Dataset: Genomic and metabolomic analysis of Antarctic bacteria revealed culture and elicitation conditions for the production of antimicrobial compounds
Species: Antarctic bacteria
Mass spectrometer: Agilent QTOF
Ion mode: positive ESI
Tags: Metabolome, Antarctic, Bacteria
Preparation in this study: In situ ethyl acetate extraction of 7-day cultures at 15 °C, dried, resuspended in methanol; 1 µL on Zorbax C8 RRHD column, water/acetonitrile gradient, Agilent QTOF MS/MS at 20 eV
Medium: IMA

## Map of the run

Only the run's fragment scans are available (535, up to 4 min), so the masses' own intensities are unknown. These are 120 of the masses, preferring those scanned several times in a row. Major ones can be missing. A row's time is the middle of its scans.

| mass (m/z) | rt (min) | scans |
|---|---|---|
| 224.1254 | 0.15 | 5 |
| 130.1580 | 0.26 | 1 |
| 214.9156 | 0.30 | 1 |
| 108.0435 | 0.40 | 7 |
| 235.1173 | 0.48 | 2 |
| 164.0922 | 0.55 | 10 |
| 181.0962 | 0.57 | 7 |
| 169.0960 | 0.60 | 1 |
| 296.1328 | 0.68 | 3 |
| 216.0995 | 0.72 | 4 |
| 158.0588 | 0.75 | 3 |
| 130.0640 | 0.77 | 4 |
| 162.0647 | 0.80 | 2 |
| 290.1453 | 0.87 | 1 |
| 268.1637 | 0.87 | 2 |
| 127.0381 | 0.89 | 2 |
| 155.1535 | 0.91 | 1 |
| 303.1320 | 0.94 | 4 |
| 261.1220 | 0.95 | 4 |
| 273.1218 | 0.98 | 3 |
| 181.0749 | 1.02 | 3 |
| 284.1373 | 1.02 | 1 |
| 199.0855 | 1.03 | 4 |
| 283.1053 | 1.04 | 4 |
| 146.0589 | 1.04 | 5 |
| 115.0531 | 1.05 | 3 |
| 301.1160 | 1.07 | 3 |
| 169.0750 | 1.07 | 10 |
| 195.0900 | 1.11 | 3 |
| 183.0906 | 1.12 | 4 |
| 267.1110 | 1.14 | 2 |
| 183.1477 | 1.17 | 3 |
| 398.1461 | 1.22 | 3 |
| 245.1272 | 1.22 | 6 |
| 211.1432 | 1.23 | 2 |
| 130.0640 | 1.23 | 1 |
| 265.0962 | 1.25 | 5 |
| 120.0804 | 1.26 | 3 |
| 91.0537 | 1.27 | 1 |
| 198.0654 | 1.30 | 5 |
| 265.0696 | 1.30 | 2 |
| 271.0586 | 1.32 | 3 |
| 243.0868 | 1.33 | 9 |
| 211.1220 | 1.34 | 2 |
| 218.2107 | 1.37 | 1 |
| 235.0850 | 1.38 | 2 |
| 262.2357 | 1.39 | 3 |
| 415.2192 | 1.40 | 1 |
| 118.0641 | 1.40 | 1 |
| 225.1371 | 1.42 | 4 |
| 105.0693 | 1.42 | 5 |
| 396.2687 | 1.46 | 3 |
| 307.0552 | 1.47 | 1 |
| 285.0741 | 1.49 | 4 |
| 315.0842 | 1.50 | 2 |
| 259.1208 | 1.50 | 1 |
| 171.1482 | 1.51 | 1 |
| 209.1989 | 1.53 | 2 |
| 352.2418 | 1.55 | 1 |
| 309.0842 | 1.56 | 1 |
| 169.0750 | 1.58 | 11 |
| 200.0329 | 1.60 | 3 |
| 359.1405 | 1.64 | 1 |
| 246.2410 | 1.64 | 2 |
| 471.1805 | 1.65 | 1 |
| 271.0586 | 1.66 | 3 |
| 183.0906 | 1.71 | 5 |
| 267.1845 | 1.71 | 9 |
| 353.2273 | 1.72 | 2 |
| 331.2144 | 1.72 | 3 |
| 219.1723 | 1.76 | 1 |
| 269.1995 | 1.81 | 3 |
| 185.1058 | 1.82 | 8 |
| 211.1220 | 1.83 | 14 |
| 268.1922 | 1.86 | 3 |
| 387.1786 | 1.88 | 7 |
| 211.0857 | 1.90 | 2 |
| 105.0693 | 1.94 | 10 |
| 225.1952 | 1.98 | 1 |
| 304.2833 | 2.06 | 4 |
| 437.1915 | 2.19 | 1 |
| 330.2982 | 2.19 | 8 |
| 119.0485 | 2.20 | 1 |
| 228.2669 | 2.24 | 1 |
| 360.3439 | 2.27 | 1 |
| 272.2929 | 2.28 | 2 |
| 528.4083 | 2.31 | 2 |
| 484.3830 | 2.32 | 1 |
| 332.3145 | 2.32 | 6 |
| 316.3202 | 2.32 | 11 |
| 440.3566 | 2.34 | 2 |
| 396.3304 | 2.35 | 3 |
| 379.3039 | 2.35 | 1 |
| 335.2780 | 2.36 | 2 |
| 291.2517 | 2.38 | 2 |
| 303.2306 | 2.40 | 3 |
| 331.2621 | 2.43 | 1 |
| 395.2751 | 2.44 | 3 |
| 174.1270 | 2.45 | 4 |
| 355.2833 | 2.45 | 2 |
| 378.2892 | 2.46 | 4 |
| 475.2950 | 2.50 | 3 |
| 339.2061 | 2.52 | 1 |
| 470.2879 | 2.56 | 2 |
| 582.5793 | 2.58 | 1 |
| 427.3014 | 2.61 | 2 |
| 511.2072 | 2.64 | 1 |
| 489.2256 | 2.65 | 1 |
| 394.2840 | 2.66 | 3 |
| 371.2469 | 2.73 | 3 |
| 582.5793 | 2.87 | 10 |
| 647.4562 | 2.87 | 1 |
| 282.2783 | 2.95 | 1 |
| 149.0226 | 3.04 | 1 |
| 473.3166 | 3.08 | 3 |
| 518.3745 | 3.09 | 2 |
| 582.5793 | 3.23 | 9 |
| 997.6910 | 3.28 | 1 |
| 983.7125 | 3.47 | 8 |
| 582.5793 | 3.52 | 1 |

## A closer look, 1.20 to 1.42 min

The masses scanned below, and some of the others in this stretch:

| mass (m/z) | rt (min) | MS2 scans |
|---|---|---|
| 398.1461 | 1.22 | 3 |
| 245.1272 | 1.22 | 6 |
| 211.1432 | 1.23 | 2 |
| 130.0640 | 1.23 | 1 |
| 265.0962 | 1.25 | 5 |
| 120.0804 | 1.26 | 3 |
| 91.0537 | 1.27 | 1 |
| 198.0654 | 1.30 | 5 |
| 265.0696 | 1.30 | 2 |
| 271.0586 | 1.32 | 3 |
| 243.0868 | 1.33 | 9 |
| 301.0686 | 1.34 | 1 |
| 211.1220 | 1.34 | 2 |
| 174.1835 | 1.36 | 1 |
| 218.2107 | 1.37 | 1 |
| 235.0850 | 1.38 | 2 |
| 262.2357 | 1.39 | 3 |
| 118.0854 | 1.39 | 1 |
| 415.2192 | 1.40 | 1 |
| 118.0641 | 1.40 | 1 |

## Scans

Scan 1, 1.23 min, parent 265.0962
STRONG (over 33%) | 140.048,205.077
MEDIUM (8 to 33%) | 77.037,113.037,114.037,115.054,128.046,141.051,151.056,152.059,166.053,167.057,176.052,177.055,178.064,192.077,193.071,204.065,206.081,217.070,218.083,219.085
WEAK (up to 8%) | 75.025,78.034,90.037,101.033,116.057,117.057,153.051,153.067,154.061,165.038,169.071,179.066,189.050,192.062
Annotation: C16H13N2O2+; most likely C16H12N2O2 as [M+H]+. No structure assigned.
Fragment ions:
- 205.077 = C14H9N2+ (loss of C2H4O2)
- 178.064 = C13H8N+ (loss of C3H5NO2)
- 140.048 = C10H6N+ (loss of C6H7NO2)
- 115.054 = C9H7+ (loss of C7H6N2O2)
- 113.037 = C9H5+ (loss of C7H8N2O2)
- 101.033 = C3H5N2O2+ (loss of C13H8)
- 78.034 = C5H4N+ (loss of C11H9NO2)
- 77.037 = C6H5+ (loss of C10H8N2O2)

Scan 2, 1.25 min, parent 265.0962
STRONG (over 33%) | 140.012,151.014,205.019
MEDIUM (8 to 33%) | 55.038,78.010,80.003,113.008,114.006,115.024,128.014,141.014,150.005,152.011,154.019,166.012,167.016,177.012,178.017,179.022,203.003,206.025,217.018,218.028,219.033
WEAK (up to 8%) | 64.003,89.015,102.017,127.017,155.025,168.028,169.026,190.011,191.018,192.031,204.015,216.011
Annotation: Composition C16H13N2O2+; not identified further. A better scan would help confirm this. Much of the strong signal is not assigned to this ion.

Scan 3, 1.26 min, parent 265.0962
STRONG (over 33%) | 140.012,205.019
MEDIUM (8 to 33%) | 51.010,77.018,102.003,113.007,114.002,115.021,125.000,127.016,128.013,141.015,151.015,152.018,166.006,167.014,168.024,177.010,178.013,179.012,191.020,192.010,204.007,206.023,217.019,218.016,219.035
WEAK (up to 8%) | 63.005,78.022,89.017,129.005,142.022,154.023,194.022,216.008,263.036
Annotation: Composition C16H13N2O2+; not identified further. A better scan would help confirm this. Much of the strong signal is not assigned to this ion.

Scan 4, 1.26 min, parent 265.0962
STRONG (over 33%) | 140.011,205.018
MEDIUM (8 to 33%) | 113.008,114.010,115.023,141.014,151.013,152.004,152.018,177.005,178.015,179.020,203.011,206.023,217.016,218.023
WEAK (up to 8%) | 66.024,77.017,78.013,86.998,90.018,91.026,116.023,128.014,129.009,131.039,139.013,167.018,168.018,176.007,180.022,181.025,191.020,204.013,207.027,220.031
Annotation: Composition C16H13N2O2+; not identified further. A better scan would help confirm this. Much of the strong signal is not assigned to this ion.

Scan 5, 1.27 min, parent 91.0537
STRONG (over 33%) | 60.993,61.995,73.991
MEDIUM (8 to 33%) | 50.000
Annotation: Tentative composition C7H7+. A better scan would help confirm this. Much of the strong signal is not assigned to this ion.

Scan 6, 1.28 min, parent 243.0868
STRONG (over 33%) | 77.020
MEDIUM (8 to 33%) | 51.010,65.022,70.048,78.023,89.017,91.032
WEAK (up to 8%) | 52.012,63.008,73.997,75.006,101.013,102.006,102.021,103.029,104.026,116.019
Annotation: Composition C12H11N4O2+; not identified further. A better scan would help confirm this. Much of the strong signal is not assigned to this ion.

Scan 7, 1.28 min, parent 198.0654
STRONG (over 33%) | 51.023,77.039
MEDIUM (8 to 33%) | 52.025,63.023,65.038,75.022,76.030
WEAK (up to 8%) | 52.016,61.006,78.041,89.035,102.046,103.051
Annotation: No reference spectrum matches. Tentative formulas, best first: C11H8N3O+, score 0.86. The first would be C11H7N3O as [M+H]+. If C11H8N3O+: fragments: 77.039 C6H5+, 65.038 C5H5+, 63.023 C5H3+, 52.016 C3H2N+, 51.023 C4H3+.

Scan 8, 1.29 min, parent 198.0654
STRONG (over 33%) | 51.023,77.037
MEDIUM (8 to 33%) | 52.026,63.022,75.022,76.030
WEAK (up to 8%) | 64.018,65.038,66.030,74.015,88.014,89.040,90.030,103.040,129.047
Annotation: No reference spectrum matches. Tentative formulas, best first: C11H8N3O+, score 0.82. The first would be C11H7N3O as [M+H]+. If C11H8N3O+: fragments: 89.040 C7H5+, 77.037 C6H5+, 65.038 C5H5+, 64.018 C4H2N+, 63.022 C5H3+, 51.023 C4H3+.

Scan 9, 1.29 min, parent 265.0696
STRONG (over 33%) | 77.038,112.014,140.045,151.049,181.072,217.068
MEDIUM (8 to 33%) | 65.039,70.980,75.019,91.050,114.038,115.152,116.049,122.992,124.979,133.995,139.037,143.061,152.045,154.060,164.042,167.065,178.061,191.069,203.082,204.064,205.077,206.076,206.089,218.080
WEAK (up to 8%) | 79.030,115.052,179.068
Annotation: [M+Na]+ of C12H10N4O2, probably lumichrome, Cc1cc2nc3[nH]c(=O)[nH]c(=O)c3nc2cc1C. Another ion of the same compound would help confirm this.
Fragment ions:
- 154.060 = C6H8N3O2+ (loss of C6H2NNa)
- 143.061 = C9H7N2+ (loss of C3H3N2NaO2)
- 133.995 = C3HN3NaO2+ (loss of C9H9N)
- 116.049 = C8H6N+ (loss of C4H4N3NaO2)
- 79.030 = C4H3N2+ (loss of C8H7N2NaO2)
- 77.038 = C6H5+ phenyl
- 65.039 = C5H5+

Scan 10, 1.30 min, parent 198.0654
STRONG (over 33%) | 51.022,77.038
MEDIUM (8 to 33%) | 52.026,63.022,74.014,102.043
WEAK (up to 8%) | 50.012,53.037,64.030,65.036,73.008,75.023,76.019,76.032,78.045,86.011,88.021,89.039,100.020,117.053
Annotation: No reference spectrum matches. Tentative formulas, best first: C10H13ClNO+, score 0.11. Small ions: 89.039 C7H5+.

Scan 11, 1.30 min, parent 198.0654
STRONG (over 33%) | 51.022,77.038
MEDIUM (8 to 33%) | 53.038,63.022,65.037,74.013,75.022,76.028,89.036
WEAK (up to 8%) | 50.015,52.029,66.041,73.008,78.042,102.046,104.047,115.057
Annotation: Tentative composition C11H8N3O+. May be an in-source fragment.
Fragment ions:
- 77.038 = C6H5+ (loss of C5H3N3O)
- 65.037 = C5H5+ (loss of C6H3N3O)
- 63.022 = C5H3+ (loss of C6H5N3O)
- 51.022 = C4H3+ (loss of C7H5N3O)

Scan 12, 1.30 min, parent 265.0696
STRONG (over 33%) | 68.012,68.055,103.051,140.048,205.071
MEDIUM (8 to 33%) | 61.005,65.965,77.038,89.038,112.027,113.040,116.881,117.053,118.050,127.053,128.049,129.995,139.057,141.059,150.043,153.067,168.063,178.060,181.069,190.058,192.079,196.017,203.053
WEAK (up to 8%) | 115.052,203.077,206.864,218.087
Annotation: [M+Na]+ of C12H10N4O2, probably lumichrome, Cc1cc2nc3[nH]c(=O)[nH]c(=O)c3nc2cc1C. Another ion of the same compound would help confirm this.
Fragment ions:
- 128.049 = C9H6N+ (loss of C3H4N3NaO2)
- 89.038 = C7H5+ (loss of C5H5N4NaO2)
- 77.038 = C6H5+ phenyl

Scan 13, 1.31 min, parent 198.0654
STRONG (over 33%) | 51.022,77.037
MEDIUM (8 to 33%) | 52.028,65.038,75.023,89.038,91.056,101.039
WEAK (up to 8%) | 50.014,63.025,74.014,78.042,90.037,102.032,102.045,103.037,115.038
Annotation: Tentative composition C11H8N3O+. May be an in-source fragment.
Fragment ions:
- 102.032 = C7H4N+ (loss of C4H4N2O)
- 101.039 = C8H5+ (loss of C3H3N3O)
- 89.038 = C7H5+ (loss of C4H3N3O)
- 65.038 = C5H5+ (loss of C6H3N3O)
- 51.022 = C4H3+ (loss of C7H5N3O)

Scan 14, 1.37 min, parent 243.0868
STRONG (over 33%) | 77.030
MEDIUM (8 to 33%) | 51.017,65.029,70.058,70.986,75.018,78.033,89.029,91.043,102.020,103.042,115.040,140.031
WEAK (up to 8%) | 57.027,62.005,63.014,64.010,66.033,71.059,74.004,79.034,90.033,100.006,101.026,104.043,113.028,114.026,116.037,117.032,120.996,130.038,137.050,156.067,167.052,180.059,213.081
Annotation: Appears at about the same time as scan 9, and the two masses fit one molecule, C12H10N4O2, as [M+Na]+ there and [M+H]+ here. That would make the ion C12H11N4O2+.

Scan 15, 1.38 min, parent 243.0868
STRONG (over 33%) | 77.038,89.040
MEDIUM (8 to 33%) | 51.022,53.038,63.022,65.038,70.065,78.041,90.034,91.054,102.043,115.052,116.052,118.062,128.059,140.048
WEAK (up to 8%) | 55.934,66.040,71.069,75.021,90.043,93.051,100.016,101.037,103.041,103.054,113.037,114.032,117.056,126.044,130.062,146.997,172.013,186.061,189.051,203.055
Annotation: Elutes with scan 9, and together they fit one molecule, C12H10N4O2, as [M+Na]+ there and [M+H]+ here. [M+H]+ of C12H10N4O2, probably lumichrome, Cc1cc2nc3[nH]c(=O)[nH]c(=O)c3nc2cc1C.
Fragment ions:
- 140.048 = C10H6N+ (loss of C2H5N3O2)
- 103.054 = C8H7+ (loss of C4H4N4O2)
- 101.037 = C8H5+ (loss of C4H6N4O2)
- 91.054 = C7H7+ (loss of C5H4N4O2)
- 90.034 = C6H4N+ (loss of C6H7N3O2)
- 89.040 = C7H5+ (loss of C5H6N4O2)
- 77.038 = C6H5+ phenyl
- 65.038 = C5H5+ (loss of C7H6N4O2)
- 63.022 = C5H3+ (loss of C7H8N4O2)
- 53.038 = C4H5+ (loss of C8H6N4O2)
- 51.022 = C4H3+ (loss of C8H8N4O2)
Possible structures for C12H10N4O2 [M+H]+ (probability):
- lumichrome, Cc1cc2nc3[nH]c(=O)[nH]c(=O)c3nc2cc1C, p=0.78
- Cc1cc2[nH]c(=O)c3n[nH]nc3c(=O)c2cc1C, p=0.03
- other, p=0.19

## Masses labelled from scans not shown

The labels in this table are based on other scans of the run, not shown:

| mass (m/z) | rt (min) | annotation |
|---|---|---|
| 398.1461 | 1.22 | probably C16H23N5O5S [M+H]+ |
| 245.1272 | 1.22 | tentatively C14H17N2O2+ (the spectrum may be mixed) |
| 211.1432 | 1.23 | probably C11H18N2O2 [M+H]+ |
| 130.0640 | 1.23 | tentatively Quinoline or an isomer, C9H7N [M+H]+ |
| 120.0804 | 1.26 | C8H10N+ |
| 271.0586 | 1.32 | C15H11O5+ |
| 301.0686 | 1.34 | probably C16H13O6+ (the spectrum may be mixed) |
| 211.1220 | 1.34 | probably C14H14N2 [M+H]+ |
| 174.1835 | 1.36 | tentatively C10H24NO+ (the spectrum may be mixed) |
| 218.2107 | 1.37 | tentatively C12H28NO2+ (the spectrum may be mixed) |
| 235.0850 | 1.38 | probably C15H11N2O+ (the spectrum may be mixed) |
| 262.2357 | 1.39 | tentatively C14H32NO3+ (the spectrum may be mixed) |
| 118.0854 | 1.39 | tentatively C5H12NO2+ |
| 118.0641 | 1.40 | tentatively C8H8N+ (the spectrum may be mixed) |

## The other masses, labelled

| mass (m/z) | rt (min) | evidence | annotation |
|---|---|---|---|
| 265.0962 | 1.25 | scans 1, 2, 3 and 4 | probably C16H12N2O2 [M+H]+ |
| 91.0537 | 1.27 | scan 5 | tentatively C7H7+ (the spectrum may be mixed) |
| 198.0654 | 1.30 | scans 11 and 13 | tentatively C11H8N3O+ |
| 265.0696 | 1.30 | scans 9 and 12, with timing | probably [M+Na]+ of the molecule that gives 243.0868 (likely lumichrome) |
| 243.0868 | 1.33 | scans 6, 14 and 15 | likely lumichrome, C12H10N4O2 [M+H]+ |
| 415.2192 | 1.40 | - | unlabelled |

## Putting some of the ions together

- At 1.33 min, 2 masses probably come from one molecule, likely lumichrome (C12H10N4O2): 243.0868 [M+H]+ and 265.0696 [M+Na]+.